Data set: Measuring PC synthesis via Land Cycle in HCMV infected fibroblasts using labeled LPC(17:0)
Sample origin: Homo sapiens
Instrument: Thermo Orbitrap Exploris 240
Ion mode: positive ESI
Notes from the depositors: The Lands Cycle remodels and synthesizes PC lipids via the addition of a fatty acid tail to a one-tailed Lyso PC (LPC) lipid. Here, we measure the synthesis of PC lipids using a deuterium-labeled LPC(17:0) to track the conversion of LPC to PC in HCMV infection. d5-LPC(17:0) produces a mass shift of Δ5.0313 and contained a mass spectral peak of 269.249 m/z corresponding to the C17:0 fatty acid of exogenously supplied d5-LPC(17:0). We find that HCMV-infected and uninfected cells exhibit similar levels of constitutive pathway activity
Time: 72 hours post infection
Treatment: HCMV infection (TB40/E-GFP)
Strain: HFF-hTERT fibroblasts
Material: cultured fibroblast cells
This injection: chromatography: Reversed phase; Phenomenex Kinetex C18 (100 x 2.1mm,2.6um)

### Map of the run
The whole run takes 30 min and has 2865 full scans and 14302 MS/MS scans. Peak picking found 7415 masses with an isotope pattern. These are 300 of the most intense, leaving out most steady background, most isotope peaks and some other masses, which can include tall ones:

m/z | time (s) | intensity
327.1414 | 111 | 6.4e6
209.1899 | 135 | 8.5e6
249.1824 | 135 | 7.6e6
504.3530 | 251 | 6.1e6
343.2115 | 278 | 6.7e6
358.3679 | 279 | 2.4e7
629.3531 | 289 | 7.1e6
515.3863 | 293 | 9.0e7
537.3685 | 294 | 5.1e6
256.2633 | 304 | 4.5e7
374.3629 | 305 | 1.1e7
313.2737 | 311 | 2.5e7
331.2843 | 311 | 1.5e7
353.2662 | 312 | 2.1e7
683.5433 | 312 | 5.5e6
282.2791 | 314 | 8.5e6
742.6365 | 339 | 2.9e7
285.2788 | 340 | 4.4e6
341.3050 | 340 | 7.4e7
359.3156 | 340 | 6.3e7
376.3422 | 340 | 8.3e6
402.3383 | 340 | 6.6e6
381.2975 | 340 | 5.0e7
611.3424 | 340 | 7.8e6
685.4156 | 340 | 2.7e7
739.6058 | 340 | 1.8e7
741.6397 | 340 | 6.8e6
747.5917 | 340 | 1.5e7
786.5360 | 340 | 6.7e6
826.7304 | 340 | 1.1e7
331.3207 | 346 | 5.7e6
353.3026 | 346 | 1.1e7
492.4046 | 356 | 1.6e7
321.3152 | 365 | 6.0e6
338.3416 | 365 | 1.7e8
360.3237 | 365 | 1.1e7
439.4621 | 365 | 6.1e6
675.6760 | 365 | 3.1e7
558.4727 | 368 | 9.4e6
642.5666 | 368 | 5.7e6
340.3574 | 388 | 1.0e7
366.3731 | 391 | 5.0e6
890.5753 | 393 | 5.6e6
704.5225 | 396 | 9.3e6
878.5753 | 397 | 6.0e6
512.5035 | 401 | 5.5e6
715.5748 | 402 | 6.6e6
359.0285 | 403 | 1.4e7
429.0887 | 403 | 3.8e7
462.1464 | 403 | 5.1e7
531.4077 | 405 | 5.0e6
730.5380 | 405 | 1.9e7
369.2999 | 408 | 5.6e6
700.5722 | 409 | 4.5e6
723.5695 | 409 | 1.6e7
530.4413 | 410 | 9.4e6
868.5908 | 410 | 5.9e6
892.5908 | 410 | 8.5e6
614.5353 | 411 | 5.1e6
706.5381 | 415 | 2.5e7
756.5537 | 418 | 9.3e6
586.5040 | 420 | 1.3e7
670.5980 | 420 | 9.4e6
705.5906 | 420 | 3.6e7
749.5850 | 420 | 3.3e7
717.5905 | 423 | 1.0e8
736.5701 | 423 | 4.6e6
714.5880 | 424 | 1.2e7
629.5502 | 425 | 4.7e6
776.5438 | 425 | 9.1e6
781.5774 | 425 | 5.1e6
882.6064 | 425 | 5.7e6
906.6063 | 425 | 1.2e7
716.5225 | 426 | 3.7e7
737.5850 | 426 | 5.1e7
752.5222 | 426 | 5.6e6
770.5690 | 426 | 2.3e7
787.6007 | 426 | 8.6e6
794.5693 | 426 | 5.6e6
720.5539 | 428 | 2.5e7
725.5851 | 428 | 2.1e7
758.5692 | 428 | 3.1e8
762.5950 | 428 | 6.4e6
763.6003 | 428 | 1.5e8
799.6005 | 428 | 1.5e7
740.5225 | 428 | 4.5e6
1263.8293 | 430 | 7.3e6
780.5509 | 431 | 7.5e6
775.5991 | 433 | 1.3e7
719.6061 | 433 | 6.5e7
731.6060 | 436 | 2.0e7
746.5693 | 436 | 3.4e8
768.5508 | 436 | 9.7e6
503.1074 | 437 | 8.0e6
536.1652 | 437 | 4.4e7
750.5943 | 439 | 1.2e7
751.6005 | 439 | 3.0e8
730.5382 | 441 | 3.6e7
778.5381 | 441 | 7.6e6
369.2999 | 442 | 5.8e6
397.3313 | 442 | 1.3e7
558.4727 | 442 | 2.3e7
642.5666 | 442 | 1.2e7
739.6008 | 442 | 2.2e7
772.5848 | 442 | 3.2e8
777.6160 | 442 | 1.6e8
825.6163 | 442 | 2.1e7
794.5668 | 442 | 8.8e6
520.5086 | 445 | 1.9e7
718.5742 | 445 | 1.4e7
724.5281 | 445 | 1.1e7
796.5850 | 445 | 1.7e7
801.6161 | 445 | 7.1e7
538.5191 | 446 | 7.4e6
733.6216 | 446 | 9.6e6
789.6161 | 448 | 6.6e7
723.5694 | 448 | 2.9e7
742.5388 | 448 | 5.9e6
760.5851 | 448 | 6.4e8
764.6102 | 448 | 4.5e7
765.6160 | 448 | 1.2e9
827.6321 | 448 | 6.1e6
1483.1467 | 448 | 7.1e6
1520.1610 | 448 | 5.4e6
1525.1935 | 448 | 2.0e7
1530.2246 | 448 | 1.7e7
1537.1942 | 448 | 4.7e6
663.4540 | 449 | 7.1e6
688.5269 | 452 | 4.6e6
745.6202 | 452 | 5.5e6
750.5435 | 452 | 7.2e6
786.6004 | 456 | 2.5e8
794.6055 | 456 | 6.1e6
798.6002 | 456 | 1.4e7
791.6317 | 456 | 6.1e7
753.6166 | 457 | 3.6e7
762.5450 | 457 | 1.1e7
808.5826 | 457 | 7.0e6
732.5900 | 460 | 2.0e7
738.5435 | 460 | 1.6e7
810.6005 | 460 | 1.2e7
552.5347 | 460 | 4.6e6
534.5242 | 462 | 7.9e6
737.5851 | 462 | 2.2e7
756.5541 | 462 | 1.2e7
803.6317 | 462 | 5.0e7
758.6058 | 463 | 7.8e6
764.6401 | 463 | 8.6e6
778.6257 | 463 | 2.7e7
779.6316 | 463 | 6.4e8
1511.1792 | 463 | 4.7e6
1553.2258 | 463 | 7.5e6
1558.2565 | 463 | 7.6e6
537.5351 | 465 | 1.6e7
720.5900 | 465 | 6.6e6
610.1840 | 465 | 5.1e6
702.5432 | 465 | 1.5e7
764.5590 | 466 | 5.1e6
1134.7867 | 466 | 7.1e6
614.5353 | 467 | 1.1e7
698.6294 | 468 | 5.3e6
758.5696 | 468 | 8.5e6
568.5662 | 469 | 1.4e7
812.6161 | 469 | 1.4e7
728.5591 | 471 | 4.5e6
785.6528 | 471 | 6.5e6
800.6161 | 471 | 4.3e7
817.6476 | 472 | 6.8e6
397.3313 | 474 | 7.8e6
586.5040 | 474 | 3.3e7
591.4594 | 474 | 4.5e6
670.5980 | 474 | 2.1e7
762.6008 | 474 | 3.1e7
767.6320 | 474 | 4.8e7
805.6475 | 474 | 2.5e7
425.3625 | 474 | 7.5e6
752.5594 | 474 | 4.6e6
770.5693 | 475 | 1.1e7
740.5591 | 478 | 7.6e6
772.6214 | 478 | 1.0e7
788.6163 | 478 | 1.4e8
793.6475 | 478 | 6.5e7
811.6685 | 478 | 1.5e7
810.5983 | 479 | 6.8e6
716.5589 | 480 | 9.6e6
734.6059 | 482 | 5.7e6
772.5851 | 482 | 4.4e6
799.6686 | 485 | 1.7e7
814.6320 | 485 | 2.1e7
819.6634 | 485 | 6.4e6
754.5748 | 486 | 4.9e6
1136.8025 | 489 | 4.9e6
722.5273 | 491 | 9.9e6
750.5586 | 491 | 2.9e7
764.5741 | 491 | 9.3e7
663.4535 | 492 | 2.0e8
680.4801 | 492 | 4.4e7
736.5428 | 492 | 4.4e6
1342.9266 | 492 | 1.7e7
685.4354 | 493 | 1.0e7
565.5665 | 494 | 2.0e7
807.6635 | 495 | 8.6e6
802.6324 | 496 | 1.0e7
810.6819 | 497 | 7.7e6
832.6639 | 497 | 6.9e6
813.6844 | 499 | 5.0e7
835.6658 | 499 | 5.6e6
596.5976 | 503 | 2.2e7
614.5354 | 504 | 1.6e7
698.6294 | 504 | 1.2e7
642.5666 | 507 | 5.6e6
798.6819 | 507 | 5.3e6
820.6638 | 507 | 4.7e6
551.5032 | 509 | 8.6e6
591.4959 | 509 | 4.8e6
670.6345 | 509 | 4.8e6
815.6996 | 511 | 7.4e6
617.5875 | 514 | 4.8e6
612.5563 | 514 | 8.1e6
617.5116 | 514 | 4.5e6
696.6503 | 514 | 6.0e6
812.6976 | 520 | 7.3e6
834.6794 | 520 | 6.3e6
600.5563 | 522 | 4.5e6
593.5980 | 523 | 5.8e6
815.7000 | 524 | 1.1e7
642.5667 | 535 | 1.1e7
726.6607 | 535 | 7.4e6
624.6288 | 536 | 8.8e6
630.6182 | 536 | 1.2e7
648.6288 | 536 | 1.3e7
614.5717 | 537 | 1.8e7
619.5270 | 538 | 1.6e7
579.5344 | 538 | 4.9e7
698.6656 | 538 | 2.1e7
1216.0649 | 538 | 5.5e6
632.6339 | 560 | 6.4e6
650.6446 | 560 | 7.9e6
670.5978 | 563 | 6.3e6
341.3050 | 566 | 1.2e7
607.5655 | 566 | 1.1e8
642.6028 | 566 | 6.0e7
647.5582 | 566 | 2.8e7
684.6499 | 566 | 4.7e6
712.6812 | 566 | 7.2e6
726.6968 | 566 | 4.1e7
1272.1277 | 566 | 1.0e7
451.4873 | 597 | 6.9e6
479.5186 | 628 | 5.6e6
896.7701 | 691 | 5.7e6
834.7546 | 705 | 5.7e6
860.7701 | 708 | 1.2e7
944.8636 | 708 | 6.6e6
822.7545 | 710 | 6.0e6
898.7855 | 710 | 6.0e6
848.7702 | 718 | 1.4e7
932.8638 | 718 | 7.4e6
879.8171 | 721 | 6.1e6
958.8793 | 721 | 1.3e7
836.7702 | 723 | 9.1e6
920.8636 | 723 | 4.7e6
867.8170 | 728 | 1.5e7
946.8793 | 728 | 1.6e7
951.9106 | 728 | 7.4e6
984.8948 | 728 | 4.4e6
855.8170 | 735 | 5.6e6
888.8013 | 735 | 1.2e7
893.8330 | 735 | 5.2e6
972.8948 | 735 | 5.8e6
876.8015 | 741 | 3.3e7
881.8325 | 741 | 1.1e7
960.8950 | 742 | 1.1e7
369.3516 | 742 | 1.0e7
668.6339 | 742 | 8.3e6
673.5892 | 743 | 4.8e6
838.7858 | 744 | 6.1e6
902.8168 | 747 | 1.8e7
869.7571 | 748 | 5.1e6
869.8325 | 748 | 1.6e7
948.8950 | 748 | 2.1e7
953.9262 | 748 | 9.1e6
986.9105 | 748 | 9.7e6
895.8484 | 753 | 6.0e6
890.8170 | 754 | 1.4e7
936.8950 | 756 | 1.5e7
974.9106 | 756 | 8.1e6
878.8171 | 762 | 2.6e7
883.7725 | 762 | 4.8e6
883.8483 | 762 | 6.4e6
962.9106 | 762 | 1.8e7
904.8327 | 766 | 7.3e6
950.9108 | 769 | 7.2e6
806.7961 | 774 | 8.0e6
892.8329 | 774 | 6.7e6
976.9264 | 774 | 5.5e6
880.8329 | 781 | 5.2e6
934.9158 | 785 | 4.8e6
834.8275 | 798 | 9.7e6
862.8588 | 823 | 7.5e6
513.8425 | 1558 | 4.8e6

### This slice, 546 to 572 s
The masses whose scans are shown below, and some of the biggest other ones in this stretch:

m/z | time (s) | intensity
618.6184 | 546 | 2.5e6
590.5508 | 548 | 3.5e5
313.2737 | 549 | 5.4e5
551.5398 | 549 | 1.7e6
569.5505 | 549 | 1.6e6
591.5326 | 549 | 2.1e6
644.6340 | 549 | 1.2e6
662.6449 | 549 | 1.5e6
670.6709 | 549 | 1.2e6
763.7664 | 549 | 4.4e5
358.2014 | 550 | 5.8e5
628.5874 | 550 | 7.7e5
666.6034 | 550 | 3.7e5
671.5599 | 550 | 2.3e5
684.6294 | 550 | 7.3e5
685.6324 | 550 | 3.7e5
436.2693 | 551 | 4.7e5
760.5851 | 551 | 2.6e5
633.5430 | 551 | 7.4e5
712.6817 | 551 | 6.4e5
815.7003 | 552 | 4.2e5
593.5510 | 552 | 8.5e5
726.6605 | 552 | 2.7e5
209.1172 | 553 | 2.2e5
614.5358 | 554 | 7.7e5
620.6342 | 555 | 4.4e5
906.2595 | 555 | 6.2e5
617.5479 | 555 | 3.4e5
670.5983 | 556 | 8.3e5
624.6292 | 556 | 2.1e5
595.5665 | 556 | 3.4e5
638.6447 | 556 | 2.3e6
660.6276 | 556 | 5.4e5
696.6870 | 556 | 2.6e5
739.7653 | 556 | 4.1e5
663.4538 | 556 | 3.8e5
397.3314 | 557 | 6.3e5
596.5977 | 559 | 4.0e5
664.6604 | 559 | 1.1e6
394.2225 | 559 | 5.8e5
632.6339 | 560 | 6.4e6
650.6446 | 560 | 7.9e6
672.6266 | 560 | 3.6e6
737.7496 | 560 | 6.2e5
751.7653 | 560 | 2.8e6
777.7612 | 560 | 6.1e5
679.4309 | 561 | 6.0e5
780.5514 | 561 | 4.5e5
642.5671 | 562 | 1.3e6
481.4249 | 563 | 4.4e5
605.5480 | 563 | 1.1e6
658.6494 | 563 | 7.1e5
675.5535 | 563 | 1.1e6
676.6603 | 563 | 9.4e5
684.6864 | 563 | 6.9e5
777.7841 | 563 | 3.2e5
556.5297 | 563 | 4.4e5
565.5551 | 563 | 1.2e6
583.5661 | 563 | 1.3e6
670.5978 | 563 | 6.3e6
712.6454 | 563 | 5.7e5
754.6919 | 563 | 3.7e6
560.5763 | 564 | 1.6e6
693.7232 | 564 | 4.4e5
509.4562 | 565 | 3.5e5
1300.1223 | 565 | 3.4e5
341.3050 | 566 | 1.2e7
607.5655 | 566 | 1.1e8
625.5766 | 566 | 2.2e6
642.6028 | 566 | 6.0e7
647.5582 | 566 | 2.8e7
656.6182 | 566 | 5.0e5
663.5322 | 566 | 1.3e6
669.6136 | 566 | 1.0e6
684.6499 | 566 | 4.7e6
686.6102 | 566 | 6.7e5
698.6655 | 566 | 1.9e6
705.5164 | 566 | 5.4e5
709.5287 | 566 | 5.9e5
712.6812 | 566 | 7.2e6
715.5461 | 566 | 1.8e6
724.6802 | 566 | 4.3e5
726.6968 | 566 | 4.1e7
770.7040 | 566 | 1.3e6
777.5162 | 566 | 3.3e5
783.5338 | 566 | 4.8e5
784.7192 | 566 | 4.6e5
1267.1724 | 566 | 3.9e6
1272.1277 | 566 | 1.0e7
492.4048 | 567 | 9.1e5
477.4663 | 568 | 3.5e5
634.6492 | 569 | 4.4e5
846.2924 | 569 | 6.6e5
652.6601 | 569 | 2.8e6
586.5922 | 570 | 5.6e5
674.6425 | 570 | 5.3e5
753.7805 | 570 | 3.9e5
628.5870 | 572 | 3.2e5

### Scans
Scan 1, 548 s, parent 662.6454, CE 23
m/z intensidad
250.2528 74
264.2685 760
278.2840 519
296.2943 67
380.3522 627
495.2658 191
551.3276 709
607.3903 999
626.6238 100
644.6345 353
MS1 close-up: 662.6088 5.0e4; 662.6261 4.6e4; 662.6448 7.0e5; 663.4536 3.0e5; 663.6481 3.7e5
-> [M+H]+ of Cer 43:2;O2, C43H83NO3 (rule-based lipid annotation).
Fragment ions:
  644.6345 = C43H82NO2+
  626.6238 = C43H80NO+
  380.3522 = C24H46NO2+
  296.2943 = C19H38NO+
  278.2840 = C19H36N+
  264.2685 = C18H34N+
  250.2528 = C17H32N+

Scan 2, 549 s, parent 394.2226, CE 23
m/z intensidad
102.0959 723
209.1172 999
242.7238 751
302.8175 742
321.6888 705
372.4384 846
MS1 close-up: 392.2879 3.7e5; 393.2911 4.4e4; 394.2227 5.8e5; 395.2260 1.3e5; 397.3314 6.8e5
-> Ion formula probably C21H32NO6+. Another ion of the same compound would help confirm this.

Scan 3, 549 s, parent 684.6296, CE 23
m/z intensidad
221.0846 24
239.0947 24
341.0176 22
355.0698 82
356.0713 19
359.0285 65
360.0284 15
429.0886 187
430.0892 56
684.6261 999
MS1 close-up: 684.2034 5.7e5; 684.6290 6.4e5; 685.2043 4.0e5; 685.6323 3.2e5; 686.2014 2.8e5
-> Comes out with scan 1, and the two masses fit one molecule, C43H83NO3, as [M+H]+ there and [M+Na]+ here. Going by this scan only: Reads as siloxane background ion. Estimated probability 0.95. The spectrum may be mixed.

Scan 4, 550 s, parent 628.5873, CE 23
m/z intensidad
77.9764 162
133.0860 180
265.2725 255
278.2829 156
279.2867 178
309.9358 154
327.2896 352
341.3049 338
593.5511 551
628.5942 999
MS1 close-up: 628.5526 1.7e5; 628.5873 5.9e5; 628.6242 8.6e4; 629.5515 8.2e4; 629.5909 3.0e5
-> Level 3: DG 17:0_18:0 | C38H74O5 | [M+NH4]+.
Fragment ions:
  628.5942 = C38H78NO5+ precursor
  593.5511 = C38H73O4+
  341.3049 = C21H41O3+
  327.2896 = C20H39O3+

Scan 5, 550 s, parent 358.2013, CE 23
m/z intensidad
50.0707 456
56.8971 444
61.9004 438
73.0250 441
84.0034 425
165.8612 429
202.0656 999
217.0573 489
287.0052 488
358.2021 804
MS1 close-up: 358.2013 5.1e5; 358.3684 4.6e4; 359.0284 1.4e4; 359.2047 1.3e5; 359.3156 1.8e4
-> Ion formula probably C21H28NO4+. This scan alone may not settle the call.

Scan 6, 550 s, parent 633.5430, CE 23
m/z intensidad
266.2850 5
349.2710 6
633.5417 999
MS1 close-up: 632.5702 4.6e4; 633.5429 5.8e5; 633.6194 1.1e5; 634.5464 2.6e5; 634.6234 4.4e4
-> Appears at about the same time as scan 4, and together they fit one molecule, C38H74O5, as [M+NH4]+ there and [M+Na]+ here. The ion is then C38H74NaO5+.
Fragment ions:
  633.5417 = C38H74NaO5+ precursor
  349.2710 = C20H38NaO3+

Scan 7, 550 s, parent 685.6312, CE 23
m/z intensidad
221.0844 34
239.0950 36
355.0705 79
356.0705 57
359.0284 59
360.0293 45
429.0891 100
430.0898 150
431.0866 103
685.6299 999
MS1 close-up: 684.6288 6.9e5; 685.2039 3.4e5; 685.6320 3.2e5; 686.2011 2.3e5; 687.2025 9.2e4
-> Reads as siloxane background ion. Estimated probability 0.95. The spectrum may be mixed.

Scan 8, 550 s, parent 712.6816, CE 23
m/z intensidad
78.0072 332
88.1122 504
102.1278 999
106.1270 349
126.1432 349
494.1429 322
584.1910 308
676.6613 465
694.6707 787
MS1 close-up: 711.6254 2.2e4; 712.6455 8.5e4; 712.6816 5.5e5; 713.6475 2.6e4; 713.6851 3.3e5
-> C44H90NO5+; most likely C44H89NO5 as [M+H]+. No structure assigned. Estimated probability 0.91.
Fragment ions:
  694.6707 = C44H88NO4+
  676.6613 = C44H86NO3+
  102.1278 = C6H16N+
  88.1122 = C5H14N+

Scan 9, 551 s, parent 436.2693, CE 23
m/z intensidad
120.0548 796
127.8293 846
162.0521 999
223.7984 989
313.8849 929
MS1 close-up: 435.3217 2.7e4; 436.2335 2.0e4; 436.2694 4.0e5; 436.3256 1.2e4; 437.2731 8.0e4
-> Ion formula probably C24H38NO6+. This scan alone may not settle the call. Much of the strong signal is not assigned to this ion.

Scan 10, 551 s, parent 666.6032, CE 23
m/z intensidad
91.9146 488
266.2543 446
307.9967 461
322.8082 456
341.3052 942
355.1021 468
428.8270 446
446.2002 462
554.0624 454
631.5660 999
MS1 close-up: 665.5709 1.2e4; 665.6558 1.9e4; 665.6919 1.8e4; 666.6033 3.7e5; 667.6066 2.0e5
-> Ion formula probably C41H80NO5+.

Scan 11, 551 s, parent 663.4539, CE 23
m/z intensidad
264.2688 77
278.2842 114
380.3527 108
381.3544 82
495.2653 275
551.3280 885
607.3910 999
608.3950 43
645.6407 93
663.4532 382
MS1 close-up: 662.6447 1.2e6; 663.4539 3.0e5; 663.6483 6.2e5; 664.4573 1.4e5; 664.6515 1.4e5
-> Tentatively Tris(2,4-di-tert-butylphenyl)phosphate, CC(C)(C)c1ccc(OP(=O)(Oc2ccc(C(C)(C)C)cc2C(C)(C)C)Oc2ccc(C(C)(C)C)cc2C(C)(C)C)c(C(C)(C)C)c1 or a related isomer (C42H63O4P, [M+H]+). The call may need more than this one scan. Estimated probability 0.52. The spectrum may be mixed.
Chance of each structure for C42H63O4P [M+H]+:
  Tris(2,4-di-tert-butylphenyl)phosphate, CC(C)(C)c1ccc(OP(=O)(Oc2ccc(C(C)(C)C)cc2C(C)(C)C)Oc2ccc(C(C)(C)C)cc2C(C)(C)C)c(C(C)(C)C)c1 0.32
  tris(3,5-ditert-butylphenyl) phosphate, CC(C)(C)c1cc(OP(=O)(Oc2cc(C(C)(C)C)cc(C(C)(C)C)c2)Oc2cc(C(C)(C)C)cc(C(C)(C)C)c2)cc(C(C)(C)C)c1 0.05
  tris(2,4-dibutylphenyl) phosphate, CCCCc1ccc(OP(=O)(Oc2ccc(CCCC)cc2CCCC)Oc2ccc(CCCC)cc2CCCC)c(CCCC)c1 0.04
  tris(2,6-ditert-butylphenyl) phosphate, CC(C)(C)c1cccc(C(C)(C)C)c1OP(=O)(Oc1c(C(C)(C)C)cccc1C(C)(C)C)Oc1c(C(C)(C)C)cccc1C(C)(C)C 0.03
  tris[3,5-di(butan-2-yl)phenyl] phosphate, CCC(C)c1cc(OP(=O)(Oc2cc(C(C)CC)cc(C(C)CC)c2)Oc2cc(C(C)CC)cc(C(C)CC)c2)cc(C(C)CC)c1 0.03
  none of these 0.53
Fragment ions:
  663.4532 = C42H64O4P+ precursor
  607.3910 = C38H56O4P+
  551.3280 = C34H48O4P+
  495.2653 = C30H40O4P+

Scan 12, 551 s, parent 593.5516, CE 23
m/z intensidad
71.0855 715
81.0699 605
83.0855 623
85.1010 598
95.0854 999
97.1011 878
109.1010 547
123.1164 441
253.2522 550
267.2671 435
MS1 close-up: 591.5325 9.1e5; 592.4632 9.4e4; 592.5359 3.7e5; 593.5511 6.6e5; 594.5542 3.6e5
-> Ion formula probably C38H73O4+.
Fragment ions:
  253.2522 = C17H33O+
  123.1164 = C9H15+
  109.1010 = C8H13+
  97.1011 = C7H13+
  95.0854 = C7H11+
  85.1010 = C6H13+
  83.0855 = C6H11+
  81.0699 = C6H9+
  71.0855 = C5H11+

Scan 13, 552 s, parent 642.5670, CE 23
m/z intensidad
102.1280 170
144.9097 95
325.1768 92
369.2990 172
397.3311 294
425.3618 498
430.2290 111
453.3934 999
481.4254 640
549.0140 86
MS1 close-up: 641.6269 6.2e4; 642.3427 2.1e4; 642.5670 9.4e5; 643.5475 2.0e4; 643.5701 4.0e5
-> The ion is C38H76NO6+. Estimated probability 0.99.
Fragment ions:
  481.4254 = C30H57O4+
  453.3934 = C28H53O4+
  425.3618 = C26H49O4+
  397.3311 = C24H45O4+
  369.2990 = C22H41O4+

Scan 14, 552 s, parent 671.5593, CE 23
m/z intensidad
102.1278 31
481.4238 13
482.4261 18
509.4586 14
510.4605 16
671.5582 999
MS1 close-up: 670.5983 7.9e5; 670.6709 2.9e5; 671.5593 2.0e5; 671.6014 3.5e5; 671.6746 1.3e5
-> Ion formula probably C41H76NaO5+. Another ion of the same compound would help confirm this. The spectrum may be mixed.

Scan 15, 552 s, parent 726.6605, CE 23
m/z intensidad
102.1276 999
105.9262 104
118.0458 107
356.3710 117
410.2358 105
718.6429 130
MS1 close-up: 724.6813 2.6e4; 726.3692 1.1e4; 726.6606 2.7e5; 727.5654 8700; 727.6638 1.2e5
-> Ion formula probably C44H88NO6+. Estimated probability 0.79.
Fragment ions:
  102.1276 = C6H16N+

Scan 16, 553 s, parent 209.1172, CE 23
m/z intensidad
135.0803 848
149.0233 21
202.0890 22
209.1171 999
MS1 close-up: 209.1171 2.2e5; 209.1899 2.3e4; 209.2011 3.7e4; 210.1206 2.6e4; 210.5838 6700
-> The ion is C12H17O3+. Estimated probability 0.99.
Fragment ions:
  209.1171 = C12H17O3+ precursor
  135.0803 = C9H11O+

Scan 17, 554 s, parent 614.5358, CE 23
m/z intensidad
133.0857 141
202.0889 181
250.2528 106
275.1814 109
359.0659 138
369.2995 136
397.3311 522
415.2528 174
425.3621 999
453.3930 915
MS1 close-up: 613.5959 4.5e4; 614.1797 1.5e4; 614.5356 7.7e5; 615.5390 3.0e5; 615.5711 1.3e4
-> C36H72NO6+; most likely C36H68O6 as [M+NH4]+. No structure assigned. Estimated probability 0.96.
Fragment ions:
  453.3930 = C28H53O4+
  425.3621 = C26H49O4+
  397.3311 = C24H45O4+
  369.2995 = C22H41O4+
  250.2528 = C17H32N+

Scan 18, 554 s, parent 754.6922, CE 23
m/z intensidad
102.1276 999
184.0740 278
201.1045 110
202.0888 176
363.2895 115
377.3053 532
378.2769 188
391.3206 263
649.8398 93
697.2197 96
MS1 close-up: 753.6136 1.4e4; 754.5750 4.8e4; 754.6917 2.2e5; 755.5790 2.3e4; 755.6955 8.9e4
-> The ion is C46H92NO6+. Estimated probability 0.91.
Fragment ions:
  391.3206 = C25H43O3+
  378.2769 = C23H38O4+•
  377.3053 = C24H41O3+
  363.2895 = C23H39O3+

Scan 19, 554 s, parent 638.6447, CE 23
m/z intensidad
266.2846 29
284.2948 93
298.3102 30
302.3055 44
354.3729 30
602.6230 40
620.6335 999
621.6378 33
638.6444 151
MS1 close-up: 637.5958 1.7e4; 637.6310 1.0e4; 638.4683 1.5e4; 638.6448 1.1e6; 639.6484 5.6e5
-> Probably Cer 41:0;O2, C41H83NO3, as [M+H]+. Estimated probability 0.81.
Fragment ions:
  638.6444 = C41H84NO3+ precursor
  620.6335 = C41H82NO2+
  302.3055 = C18H40NO2+
  284.2948 = C18H38NO+

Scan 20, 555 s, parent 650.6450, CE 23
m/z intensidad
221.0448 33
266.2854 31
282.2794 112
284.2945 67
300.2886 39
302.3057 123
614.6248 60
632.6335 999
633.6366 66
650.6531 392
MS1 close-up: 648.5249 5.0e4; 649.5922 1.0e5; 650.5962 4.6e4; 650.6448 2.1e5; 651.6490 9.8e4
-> Tentatively the lipid Cer 42:1;O2 (C42H83NO3, [M+H]+). Estimated probability 0.64.
Fragment ions:
  632.6335 = C42H82NO2+
  614.6248 = C42H80NO+
  302.3057 = C18H40NO2+
  284.2945 = C18H38NO+
  282.2794 = C18H36NO+

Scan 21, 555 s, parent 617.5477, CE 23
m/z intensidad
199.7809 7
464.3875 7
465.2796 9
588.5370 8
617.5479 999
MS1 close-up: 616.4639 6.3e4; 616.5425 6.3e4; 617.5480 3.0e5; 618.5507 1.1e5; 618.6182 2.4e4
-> Ion formula probably C38H74NaO4+. Another ion of the same compound would help confirm this.

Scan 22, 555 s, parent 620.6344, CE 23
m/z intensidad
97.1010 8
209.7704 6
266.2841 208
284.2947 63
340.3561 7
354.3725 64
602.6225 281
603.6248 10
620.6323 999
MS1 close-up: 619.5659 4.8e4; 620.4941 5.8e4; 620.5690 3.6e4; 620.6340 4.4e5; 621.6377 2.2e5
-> Comes out with scan 19, and the two masses fit one molecule, C41H83NO3, as [M+H]+ there and [M+H-H2O]+ here. So this ion is probably C41H82NO2+.
Fragment ions:
  620.6323 = C41H82NO2+ precursor
  602.6225 = C41H80NO+
  354.3725 = C23H48NO+
  284.2947 = C18H38NO+
  266.2841 = C18H36N+

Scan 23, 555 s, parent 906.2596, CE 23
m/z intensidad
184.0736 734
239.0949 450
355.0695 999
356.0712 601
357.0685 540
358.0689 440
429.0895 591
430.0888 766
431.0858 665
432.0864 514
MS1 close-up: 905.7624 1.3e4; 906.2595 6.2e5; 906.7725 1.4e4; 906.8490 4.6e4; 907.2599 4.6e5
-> Reads as siloxane background ion. This scan alone may not settle the call. Estimated probability 0.93.

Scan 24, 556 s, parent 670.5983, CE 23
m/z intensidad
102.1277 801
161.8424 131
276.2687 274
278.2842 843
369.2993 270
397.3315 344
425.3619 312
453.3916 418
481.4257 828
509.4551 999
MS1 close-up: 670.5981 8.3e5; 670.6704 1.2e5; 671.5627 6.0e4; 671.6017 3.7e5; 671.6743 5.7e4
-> The ion is C40H80NO6+. Estimated probability 0.99.
Fragment ions:
  509.4551 = C32H61O4+
  481.4257 = C30H57O4+
  425.3619 = C26H49O4+
  397.3315 = C24H45O4+
  369.2993 = C22H41O4+
  278.2842 = C19H36N+
  276.2687 = C19H34N+

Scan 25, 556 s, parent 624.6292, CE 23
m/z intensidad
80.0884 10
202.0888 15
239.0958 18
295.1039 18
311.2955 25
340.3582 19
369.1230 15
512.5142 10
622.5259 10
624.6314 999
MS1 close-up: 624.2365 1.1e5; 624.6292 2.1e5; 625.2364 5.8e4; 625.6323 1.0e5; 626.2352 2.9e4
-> Ion formula probably C40H82NO3+.

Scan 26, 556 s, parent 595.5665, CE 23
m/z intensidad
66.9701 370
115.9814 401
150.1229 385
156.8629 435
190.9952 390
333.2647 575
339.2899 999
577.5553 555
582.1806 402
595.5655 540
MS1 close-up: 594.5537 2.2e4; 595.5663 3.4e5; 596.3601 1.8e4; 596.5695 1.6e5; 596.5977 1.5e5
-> Ion formula probably C38H75O4+. Much of the strong signal is not assigned to this ion.

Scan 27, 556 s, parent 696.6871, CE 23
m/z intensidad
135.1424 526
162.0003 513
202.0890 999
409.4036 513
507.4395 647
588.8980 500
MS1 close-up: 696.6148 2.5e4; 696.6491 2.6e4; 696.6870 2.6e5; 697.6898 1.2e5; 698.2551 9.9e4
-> The ion is C44H90NO4+. This scan alone may not settle the call. Much of the strong signal is not assigned to this ion.

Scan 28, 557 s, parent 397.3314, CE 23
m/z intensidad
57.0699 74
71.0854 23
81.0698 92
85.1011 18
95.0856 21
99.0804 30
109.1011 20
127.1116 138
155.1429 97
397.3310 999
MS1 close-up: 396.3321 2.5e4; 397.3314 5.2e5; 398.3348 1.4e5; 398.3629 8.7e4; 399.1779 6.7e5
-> The ion is C24H45O4+. Estimated probability 0.99. Likely class: Fatty Acyls. Possibly formed in the source.
Fragment ions:
  397.3310 = C24H45O4+ precursor
  155.1429 = C10H19O+
  127.1116 = C8H15O+
  109.1011 = C8H13+
  99.0804 = C6H11O+
  95.0856 = C7H11+
  85.1011 = C6H13+
  81.0698 = C6H9+
  71.0854 = C5H11+
  57.0699 = C4H9+

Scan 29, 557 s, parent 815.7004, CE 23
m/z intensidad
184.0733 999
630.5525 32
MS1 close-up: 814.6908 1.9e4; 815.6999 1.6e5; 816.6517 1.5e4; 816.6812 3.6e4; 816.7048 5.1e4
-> SM 42:1;O2, C47H95N2O6P, [M+H]+; sphingomyelin by its class-specific fragments. Only the total of carbons and double bonds is known.
Fragment ions:
  184.0733 = C5H15NO4P+

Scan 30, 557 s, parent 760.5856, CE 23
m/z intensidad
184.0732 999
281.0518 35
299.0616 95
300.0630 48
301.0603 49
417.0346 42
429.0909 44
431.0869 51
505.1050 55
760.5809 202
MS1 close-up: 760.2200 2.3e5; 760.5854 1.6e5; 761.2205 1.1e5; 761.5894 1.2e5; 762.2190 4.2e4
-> C42H83NO8P+; most likely C42H82NO8P as [M+H]+. No structure assigned. Estimated probability 0.95. Likely class: Glycerophospholipids.
Fragment ions:
  760.5809 = C42H83NO8P+ precursor
  184.0732 = C5H15NO4P+

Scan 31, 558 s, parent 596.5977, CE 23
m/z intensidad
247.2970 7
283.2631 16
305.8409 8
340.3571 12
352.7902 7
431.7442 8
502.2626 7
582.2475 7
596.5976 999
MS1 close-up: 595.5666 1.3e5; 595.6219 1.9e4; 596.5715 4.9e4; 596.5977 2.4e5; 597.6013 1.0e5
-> Ion formula probably C38H78NO3+.

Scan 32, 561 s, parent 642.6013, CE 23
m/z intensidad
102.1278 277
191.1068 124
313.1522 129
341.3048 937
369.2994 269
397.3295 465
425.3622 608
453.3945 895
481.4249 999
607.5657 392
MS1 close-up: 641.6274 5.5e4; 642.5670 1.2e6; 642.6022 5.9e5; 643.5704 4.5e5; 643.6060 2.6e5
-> The ion is C39H80NO5+. Much of the strong signal is not assigned to this ion. The spectrum may be mixed.

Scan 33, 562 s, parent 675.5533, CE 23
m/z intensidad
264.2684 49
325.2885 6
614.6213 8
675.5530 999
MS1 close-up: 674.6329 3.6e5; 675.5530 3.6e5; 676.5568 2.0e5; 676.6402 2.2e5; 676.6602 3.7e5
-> Ion formula probably C40H76NaO6+. Another ion of the same compound would help confirm this.

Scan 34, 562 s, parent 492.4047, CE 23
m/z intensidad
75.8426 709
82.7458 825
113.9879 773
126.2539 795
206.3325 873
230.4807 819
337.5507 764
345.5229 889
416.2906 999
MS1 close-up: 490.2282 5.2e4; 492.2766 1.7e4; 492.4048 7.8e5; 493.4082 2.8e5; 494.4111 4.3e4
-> Ion formula probably C30H54NO4+. This scan alone may not settle the call. Much of the strong signal is not assigned to this ion.

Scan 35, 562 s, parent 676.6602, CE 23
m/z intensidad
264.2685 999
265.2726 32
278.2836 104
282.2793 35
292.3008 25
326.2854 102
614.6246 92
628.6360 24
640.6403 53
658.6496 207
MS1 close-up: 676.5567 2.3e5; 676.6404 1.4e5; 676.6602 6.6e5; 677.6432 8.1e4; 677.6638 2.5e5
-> Lipid: Cer 18:1;O2/26:1 (C44H85NO3, [M+H]+).
Fragment ions:
  658.6496 = C44H84NO2+
  640.6403 = C44H82NO+
  614.6246 = C42H80NO+
  278.2836 = C19H36N+
  264.2685 = C18H34N+

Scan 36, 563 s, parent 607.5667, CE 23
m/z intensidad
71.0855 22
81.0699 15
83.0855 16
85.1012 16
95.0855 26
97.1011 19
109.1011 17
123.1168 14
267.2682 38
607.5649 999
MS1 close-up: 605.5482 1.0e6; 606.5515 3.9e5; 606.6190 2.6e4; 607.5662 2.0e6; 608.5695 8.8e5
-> Ion formula probably C39H75O4+.
Fragment ions:
  607.5649 = C39H75O4+ precursor
  267.2682 = C18H35O+
  123.1168 = C9H15+
  109.1011 = C8H13+
  97.1011 = C7H13+
  95.0855 = C7H11+
  85.1012 = C6H13+
  83.0855 = C6H11+
  81.0699 = C6H9+
  71.0855 = C5H11+

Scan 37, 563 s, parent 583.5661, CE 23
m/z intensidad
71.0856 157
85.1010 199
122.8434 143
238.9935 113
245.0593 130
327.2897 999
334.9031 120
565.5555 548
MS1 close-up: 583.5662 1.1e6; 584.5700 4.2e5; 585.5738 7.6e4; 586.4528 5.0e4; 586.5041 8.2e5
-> The ion is C37H75O4+. Estimated probability 1.00.
Fragment ions:
  565.5555 = C37H73O3+
  327.2897 = C20H39O3+
  85.1010 = C6H13+
  71.0856 = C5H11+

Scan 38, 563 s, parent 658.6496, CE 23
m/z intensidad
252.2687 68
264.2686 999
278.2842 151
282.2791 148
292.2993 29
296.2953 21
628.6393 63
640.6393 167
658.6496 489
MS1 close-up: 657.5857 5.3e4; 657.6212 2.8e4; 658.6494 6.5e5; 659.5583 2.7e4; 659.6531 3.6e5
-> Appears at about the same time as scan 35, and together they fit one molecule, C44H85NO3, as [M+H]+ there and [M+H-H2O]+ here. So this ion is probably C44H84NO2+.
Fragment ions:
  658.6496 = C44H84NO2+ precursor
  640.6393 = C44H82NO+
  628.6393 = C43H82NO+
  282.2791 = C18H36NO+
  278.2842 = C19H36N+
  264.2686 = C18H34N+
  252.2687 = C17H34N+

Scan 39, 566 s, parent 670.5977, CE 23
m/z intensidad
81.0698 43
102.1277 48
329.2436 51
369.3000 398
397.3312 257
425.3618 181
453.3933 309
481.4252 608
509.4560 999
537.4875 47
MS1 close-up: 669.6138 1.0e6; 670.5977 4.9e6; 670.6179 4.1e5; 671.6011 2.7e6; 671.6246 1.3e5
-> C40H80NO6+; most likely C40H76O6 as [M+NH4]+. No structure assigned. Estimated probability 0.92.
Fragment ions:
  537.4875 = C34H65O4+
  509.4560 = C32H61O4+
  481.4252 = C30H57O4+
  453.3933 = C28H53O4+
  425.3618 = C26H49O4+
  397.3312 = C24H45O4+
  369.3000 = C22H41O4+
  81.0698 = C6H9+

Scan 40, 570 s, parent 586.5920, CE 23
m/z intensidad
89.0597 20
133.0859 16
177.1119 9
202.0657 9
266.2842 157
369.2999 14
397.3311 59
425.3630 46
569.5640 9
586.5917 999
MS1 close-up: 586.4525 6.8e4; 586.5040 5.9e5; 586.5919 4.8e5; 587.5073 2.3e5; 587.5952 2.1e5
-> Unknown. The spectrum may be mixed.

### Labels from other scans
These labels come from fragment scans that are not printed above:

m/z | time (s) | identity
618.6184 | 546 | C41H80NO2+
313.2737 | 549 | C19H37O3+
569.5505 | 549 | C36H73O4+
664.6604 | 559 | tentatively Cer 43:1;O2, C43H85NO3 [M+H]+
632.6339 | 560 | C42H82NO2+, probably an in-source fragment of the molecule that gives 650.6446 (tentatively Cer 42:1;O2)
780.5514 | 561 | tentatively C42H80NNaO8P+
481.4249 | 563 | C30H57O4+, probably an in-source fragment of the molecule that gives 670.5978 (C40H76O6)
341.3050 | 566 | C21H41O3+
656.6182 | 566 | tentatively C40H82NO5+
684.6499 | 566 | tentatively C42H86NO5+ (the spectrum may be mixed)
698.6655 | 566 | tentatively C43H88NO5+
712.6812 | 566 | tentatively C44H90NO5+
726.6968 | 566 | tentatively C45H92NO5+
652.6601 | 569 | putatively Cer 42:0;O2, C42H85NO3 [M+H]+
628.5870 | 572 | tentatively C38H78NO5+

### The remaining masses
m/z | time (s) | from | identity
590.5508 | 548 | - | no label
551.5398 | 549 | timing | probably [M+H-H2O]+ of the molecule that gives 569.5505 (C36H72O4)
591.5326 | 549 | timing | probably [M+Na]+ of the molecule that gives 569.5505 (C36H72O4)
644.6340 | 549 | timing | probably [M+H-H2O]+ of the molecule that gives 662.6449 (Cer 43:2;O2)
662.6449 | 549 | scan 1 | Cer 43:2;O2, C43H83NO3 [M+H]+
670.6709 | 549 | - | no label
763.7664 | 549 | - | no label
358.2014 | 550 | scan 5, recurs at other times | tentatively C21H28NO4+ (perhaps background, or a peak's tail)
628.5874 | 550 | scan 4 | DG 17:0_18:0, C38H74O5 [M+NH4]+
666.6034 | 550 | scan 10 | tentatively C41H80NO5+
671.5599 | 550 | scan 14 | tentatively C41H76NaO5+ (the spectrum may be mixed)
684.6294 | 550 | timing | probably [M+Na]+ of the molecule that gives 662.6449 (Cer 43:2;O2)
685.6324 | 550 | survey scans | probably an isotope peak of 684.6294
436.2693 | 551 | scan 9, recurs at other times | tentatively C24H38NO6+ (the spectrum may be mixed) (perhaps background, or a peak's tail)
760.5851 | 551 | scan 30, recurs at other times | probably C42H82NO8P [M+H]+ (perhaps background, or a peak's tail)
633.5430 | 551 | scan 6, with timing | probably [M+Na]+ of the molecule that gives 628.5874 (DG 17:0_18:0)
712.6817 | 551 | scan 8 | probably C44H89NO5 [M+H]+
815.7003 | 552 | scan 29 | SM 42:1;O2, C47H95N2O6P [M+H]+
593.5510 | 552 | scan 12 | tentatively C38H73O4+
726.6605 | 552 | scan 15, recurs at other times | tentatively C44H88NO6+ (perhaps background, or a peak's tail)
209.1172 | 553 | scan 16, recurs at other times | C12H17O3+ (perhaps background, or a peak's tail)
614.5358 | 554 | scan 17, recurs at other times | probably C36H68O6 [M+NH4]+ (perhaps background, or a peak's tail)
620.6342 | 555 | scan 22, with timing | probably [M+H-H2O]+ of the molecule that gives 638.6447 (likely Cer 41:0;O2)
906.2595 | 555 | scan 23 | probably a siloxane background ion
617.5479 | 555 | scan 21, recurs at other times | tentatively C38H74NaO4+ (perhaps background, or a peak's tail)
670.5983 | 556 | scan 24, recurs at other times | C40H80NO6+ (perhaps background, or a peak's tail)
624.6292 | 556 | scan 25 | tentatively C40H82NO3+
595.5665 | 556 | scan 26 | tentatively C38H75O4+ (the spectrum may be mixed)
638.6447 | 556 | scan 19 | likely Cer 41:0;O2, C41H83NO3 [M+H]+
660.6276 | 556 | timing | probably [M+Na]+ of the molecule that gives 638.6447 (likely Cer 41:0;O2)
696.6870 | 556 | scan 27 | probably C44H90NO4+ (the spectrum may be mixed)
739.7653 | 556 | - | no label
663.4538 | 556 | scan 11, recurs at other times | tentatively Tris(2,4-di-tert-butylphenyl)phosphate or an isomer, C42H63O4P [M+H]+ (the spectrum may be mixed), usually a lab contaminant (perhaps background, or a peak's tail)
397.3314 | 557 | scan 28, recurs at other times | C24H45O4+ (perhaps background, or a peak's tail)
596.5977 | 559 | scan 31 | tentatively C38H78NO3+
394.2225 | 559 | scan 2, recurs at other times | tentatively C21H32NO6+ (perhaps background, or a peak's tail)
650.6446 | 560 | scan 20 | tentatively Cer 42:1;O2, C42H83NO3 [M+H]+
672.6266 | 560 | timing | probably [M+Na]+ of the molecule that gives 650.6446 (tentatively Cer 42:1;O2)
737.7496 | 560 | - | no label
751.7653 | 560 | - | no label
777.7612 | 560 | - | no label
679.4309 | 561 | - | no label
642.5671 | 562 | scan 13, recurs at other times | C38H76NO6+ (perhaps background, or a peak's tail)
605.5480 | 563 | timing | probably [M+Na]+ of the molecule that gives 583.5661 (C37H74O4)
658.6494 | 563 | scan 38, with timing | probably [M+H-H2O]+ of the molecule that gives 676.6603 (Cer 18:1;O2/26:1)
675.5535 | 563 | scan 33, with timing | probably [M+Na]+ of the molecule that gives 670.5978 (C40H76O6)
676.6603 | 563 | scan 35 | Cer 18:1;O2/26:1, C44H85NO3 [M+H]+
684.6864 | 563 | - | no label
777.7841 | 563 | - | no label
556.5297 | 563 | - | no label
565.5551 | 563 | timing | probably [M+H-H2O]+ of the molecule that gives 583.5661 (C37H74O4)
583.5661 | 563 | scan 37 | C37H75O4+, which with 605.5480 and 565.5551 fits [M+H]+ of C37H74O4
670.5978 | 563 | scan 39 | probably C40H76O6 [M+NH4]+
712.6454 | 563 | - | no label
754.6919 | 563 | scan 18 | C46H92NO6+
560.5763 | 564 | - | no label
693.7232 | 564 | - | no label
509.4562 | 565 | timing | probably an in-source fragment of the molecule that gives 670.5978 (C40H76O6)
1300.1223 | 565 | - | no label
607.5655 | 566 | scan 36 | tentatively C39H75O4+
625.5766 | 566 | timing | probably [M+H]+ of the molecule that gives 642.6028 (C39H76O5)
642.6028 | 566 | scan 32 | probably C39H80NO5+ (the spectrum may be mixed), which with 625.5766, 647.5582, 663.5322, 1272.1277 and 1267.1724 fits [M+NH4]+ of C39H76O5
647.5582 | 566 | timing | probably [M+Na]+ of the molecule that gives 642.6028 (C39H76O5)
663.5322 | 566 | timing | probably [M+K]+ of the molecule that gives 642.6028 (C39H76O5)
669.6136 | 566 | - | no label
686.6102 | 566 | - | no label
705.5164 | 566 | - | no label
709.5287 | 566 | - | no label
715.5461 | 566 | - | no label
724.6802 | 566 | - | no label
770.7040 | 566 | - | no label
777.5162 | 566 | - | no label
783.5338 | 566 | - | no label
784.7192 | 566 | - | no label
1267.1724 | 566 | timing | probably [2M+NH4]+ of the molecule that gives 642.6028 (C39H76O5)
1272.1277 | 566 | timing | probably [2M+Na]+ of the molecule that gives 642.6028 (C39H76O5)
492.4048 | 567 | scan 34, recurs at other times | tentatively C30H54NO4+ (the spectrum may be mixed) (perhaps background, or a peak's tail)
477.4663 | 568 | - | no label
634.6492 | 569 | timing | probably [M+H-H2O]+ of the molecule that gives 652.6601 (putatively Cer 42:0;O2)
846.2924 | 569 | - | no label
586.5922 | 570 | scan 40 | no label
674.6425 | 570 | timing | probably [M+Na]+ of the molecule that gives 652.6601 (putatively Cer 42:0;O2)
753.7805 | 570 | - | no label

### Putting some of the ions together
- At 549 s, 3 masses probably come from one molecule, Cer 43:2;O2 (C43H83NO3): 662.6449 [M+H]+, 684.6294 [M+Na]+ and 644.6340 [M+H-H2O]+.
- At 549 s, 3 masses probably come from one molecule, C36H72O4: 569.5505 [M+H]+, 591.5326 [M+Na]+ and 551.5398 [M+H-H2O]+.
- At 550 s, 2 masses probably come from one molecule, DG 17:0_18:0 (C38H74O5): 628.5874 [M+NH4]+ and 633.5430 [M+Na]+.
- At 556 s, 3 masses probably come from one molecule, likely Cer 41:0;O2 (C41H83NO3): 638.6447 [M+H]+, 660.6276 [M+Na]+ and 620.6342 [M+H-H2O]+.
- At 560 s, 3 masses probably come from one molecule, tentatively Cer 42:1;O2 (C42H83NO3): 650.6446 [M+H]+, 672.6266 [M+Na]+ and 632.6339 fragment.
- At 563 s, 2 masses probably come from one molecule, Cer 18:1;O2/26:1 (C44H85NO3): 676.6603 [M+H]+ and 658.6494 [M+H-H2O]+.
- At 563 s, 4 masses probably come from one molecule, C40H76O6: 670.5978 [M+NH4]+, 675.5535 [M+Na]+, 481.4249 fragment and 509.4562 fragment.
- At 563 s, 3 masses probably come from one molecule, C37H74O4: 583.5661 [M+H]+, 605.5480 [M+Na]+ and 565.5551 [M+H-H2O]+.
- At 566 s, 6 masses probably come from one molecule, C39H76O5: 642.6028 [M+NH4]+, 625.5766 [M+H]+, 647.5582 [M+Na]+, 663.5322 [M+K]+, 1272.1277 [2M+Na]+ and 1267.1724 [2M+NH4]+.
- At 569 s, 3 masses probably come from one molecule, putatively Cer 42:0;O2 (C42H85NO3): 652.6601 [M+H]+, 674.6425 [M+Na]+ and 634.6492 [M+H-H2O]+.